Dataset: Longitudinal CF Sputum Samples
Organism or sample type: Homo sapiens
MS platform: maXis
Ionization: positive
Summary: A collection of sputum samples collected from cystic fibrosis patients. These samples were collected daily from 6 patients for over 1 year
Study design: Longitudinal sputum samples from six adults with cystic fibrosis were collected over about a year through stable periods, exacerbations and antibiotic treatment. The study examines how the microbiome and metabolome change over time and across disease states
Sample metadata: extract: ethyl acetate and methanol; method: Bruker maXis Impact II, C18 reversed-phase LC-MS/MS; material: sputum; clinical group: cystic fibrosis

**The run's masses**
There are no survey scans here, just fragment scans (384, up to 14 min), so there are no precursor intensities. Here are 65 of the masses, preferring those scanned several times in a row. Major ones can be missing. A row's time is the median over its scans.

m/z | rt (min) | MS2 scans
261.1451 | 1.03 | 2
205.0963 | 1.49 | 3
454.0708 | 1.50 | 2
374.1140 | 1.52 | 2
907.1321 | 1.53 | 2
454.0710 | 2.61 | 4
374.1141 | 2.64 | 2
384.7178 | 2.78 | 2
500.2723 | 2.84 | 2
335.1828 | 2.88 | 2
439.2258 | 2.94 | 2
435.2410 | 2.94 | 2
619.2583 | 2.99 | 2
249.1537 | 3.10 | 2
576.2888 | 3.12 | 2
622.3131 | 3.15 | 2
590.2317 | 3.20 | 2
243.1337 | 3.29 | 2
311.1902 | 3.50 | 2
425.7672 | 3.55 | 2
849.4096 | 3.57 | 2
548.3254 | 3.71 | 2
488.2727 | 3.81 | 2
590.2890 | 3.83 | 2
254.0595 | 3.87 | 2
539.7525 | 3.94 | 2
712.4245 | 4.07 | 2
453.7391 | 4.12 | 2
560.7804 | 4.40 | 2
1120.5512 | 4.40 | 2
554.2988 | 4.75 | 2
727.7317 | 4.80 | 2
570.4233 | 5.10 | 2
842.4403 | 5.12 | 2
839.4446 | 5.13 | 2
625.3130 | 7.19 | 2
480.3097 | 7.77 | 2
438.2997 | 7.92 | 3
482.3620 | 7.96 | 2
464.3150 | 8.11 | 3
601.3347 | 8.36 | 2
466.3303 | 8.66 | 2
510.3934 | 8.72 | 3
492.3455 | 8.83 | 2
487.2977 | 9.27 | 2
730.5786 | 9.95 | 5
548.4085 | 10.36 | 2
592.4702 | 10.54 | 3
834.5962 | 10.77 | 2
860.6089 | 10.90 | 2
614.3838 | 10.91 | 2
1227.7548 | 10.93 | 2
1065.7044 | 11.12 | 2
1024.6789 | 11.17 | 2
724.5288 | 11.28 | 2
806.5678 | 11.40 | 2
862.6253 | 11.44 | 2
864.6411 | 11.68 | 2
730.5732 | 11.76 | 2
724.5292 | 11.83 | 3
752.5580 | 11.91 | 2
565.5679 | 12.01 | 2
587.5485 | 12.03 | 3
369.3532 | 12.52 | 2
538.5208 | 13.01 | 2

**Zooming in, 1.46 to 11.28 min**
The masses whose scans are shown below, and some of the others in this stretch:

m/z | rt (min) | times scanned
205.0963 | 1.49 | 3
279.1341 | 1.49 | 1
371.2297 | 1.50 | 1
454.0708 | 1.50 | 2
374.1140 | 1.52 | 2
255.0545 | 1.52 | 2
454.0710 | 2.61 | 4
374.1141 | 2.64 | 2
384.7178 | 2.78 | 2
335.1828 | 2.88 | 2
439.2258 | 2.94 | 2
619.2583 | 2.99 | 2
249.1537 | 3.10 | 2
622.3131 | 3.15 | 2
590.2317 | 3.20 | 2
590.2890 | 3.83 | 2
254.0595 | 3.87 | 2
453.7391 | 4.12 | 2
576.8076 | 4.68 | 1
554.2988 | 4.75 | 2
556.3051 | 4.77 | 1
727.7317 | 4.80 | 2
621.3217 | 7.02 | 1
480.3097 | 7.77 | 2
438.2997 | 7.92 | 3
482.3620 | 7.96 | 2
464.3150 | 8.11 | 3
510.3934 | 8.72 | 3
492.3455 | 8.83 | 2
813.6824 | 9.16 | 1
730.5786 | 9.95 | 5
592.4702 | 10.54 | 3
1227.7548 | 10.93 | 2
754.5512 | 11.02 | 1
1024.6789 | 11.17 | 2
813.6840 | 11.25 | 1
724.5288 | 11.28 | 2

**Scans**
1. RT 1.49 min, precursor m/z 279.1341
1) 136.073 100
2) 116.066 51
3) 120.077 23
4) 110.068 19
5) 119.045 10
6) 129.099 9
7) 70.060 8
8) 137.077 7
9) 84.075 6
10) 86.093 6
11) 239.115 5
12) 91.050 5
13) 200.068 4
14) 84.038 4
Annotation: Tentatively tyrosyl-proline, NC(Cc1ccc(O)cc1)C(=O)N1CCCC1C(=O)O or a related isomer (C14H18N2O4, [M+H]+).
Fragment ions:
m/z 91.050 C2H7N2O2+
m/z 119.045 C3H7N2O3+
Possible structures for C14H18N2O4 [M+H]+ (probability):
tyrosyl-proline, NC(Cc1ccc(O)cc1)C(=O)N1CCCC1C(=O)O 0.45
other 0.55

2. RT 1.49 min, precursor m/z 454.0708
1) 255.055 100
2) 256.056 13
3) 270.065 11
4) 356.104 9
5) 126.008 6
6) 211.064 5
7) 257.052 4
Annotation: Ion formula probably C13H20N5O9S2+.
Fragment ions:
m/z 356.104 C13H18N5O5S+
Possible structures for C13H19N5O9S2 [M+H]+ (probability):
SQ 26, CC(NS(=O)(=O)O)C(NC(=O)C(=NOC(C)(C)C(=O)O)c1csc(N)n1)C(=O)O 0.30
other 0.70

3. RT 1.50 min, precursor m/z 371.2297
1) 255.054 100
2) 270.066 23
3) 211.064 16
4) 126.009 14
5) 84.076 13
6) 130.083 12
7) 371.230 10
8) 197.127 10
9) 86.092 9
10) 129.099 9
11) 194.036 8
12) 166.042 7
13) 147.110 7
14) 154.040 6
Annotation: Ion formula C17H31N4O5+; adduct and structure open. This scan alone may not settle the call. Some main peaks are unassigned, so the spectrum may be mixed.

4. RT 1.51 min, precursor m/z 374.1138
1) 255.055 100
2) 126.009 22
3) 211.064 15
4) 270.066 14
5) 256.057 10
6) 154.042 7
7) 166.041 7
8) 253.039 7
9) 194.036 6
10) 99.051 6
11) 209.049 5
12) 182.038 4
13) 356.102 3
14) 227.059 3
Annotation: Tentatively CC(N)C(NC(=O)C(=NOC(C)(C)C(=O)O)c1csc(N)n1)C(=O)O (C13H19N5O6S, [M+H]+). Likely class: Carboxylic acids and derivatives.
Fragment ions:
m/z 182.038 C7H8N3OS+
m/z 253.039 C9H9N4O3S+
m/z 255.055 C9H11N4O3S+
m/z 270.066 C9H12N5O3S+
Possible structures for C13H19N5O6S [M+H]+ (probability):
CC(N)C(NC(=O)C(=NOC(C)(C)C(=O)O)c1csc(N)n1)C(=O)O 0.56
other 0.44

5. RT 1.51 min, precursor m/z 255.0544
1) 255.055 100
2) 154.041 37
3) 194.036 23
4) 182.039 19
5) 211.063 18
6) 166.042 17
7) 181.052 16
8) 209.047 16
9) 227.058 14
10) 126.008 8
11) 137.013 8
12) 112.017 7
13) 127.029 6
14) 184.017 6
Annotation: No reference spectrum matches. No formula scored well. Losses from the precursor: CO to 227.058, CO2 to 211.063.

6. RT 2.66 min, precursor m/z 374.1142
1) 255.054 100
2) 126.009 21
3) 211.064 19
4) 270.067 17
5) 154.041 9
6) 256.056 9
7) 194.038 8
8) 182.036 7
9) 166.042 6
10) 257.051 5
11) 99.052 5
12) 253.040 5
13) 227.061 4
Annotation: Tentatively CC(N)C(NC(=O)C(=NOC(C)(C)C(=O)O)c1csc(N)n1)C(=O)O or a related isomer (C13H19N5O6S, [M+H]+).
Fragment ions:
m/z 194.038 C8H8N3OS+
m/z 211.064 C7H15O5S+
m/z 253.040 C9H9N4O3S+
m/z 255.054 C9H11N4O3S+
m/z 270.067 C9H12N5O3S+
Possible structures for C13H19N5O6S [M+H]+ (probability):
CC(N)C(NC(=O)C(=NOC(C)(C)C(=O)O)c1csc(N)n1)C(=O)O 0.39
other 0.61

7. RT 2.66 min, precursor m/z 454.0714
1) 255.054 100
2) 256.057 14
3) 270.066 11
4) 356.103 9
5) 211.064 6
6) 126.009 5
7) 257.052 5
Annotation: Ion formula probably C13H20N5O9S2+.
Fragment ions:
m/z 270.066 C9H12N5O3S+
m/z 356.103 C13H18N5O5S+
Possible structures for C13H19N5O9S2 [M+H]+ (probability):
SQ 26, CC(NS(=O)(=O)O)C(NC(=O)C(=NOC(C)(C)C(=O)O)c1csc(N)n1)C(=O)O 0.30
other 0.70

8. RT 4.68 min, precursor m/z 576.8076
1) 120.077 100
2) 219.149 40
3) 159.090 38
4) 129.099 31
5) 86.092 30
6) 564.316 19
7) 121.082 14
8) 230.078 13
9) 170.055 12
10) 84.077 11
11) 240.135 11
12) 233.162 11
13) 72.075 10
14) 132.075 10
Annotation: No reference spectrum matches. No formula scored well.

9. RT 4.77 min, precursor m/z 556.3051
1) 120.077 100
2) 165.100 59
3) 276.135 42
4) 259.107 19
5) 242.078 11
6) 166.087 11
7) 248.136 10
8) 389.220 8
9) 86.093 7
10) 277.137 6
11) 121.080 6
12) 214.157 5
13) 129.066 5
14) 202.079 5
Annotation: Ion C29H40N5O6+, likely [M+H]+ of C29H39N5O6; structure open. The selected precursor is its M+2 isotope peak.

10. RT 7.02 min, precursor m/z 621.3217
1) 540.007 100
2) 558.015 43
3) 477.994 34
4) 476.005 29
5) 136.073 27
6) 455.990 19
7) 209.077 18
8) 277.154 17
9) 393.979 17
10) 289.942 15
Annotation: Ion formula probably C29H45N6O9+. This scan alone may not settle the call. Some main peaks are unassigned, so the spectrum may be mixed.

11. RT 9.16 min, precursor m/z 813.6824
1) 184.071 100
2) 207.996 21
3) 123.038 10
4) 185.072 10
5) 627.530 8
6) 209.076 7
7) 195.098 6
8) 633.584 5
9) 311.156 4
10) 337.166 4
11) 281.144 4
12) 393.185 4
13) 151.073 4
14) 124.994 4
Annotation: Ion formula C47H94N2O6P+; adduct and structure open. This scan alone may not settle the call.

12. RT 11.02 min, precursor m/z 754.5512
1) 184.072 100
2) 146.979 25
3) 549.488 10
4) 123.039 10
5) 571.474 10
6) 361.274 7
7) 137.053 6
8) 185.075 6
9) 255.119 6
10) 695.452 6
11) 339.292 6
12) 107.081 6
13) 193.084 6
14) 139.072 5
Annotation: Probably SM 36:6;O3, C41H73N2O7P, as [M+NH4]+.
Fragment ions:
m/z 107.081 C3H11N2O2+
m/z 139.072 C3H11N2O4+
m/z 361.274 C23H37O3+

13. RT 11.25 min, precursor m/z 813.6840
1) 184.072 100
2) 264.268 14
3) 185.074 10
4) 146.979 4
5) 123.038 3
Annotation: Ion formula C47H94N2O6P+; adduct and structure open.

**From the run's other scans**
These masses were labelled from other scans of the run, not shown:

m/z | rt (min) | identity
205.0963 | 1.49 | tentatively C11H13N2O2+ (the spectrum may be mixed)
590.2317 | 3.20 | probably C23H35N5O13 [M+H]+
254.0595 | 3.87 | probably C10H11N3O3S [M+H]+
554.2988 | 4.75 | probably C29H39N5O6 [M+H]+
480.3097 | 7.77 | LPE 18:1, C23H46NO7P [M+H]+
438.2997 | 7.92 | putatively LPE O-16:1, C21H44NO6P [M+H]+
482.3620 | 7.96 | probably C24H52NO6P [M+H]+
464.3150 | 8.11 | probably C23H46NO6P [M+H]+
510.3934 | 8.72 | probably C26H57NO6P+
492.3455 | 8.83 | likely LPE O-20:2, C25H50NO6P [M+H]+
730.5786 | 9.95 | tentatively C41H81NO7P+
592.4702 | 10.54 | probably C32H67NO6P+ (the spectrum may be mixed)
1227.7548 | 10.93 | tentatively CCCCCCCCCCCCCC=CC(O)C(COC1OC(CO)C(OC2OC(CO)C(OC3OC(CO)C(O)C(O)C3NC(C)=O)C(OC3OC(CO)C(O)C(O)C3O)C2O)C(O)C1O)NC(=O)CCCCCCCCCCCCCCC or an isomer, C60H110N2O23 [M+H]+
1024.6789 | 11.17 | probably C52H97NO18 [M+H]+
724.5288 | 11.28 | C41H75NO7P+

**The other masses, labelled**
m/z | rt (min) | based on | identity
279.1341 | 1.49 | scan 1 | tentatively tyrosyl-proline or an isomer, C14H18N2O4 [M+H]+
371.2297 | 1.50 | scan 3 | probably C17H31N4O5+ (the spectrum may be mixed)
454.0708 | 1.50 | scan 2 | tentatively C13H20N5O9S2+
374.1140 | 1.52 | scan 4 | tentatively CC(N)C(NC(=O)C(=NOC(C)(C)C(=O)O)c1csc(N)n1)C(=O)O, C13H19N5O6S [M+H]+
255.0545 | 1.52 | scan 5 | unassigned
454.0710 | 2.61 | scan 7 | tentatively C13H20N5O9S2+
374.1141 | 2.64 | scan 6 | tentatively CC(N)C(NC(=O)C(=NOC(C)(C)C(=O)O)c1csc(N)n1)C(=O)O or an isomer, C13H19N5O6S [M+H]+
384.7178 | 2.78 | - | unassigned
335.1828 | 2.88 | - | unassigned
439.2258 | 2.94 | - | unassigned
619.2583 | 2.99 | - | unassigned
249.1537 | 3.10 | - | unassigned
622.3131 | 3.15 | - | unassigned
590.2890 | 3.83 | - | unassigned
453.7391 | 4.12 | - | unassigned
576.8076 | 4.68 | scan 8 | unassigned
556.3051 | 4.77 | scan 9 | perhaps an isotope peak of C29H40N5O6+
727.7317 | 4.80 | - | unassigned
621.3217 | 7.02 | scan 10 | tentatively C29H45N6O9+ (the spectrum may be mixed)
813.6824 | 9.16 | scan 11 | probably C47H94N2O6P+
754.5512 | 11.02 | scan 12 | likely SM 36:6;O3, C41H73N2O7P [M+NH4]+
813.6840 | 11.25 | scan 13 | probably C47H94N2O6P+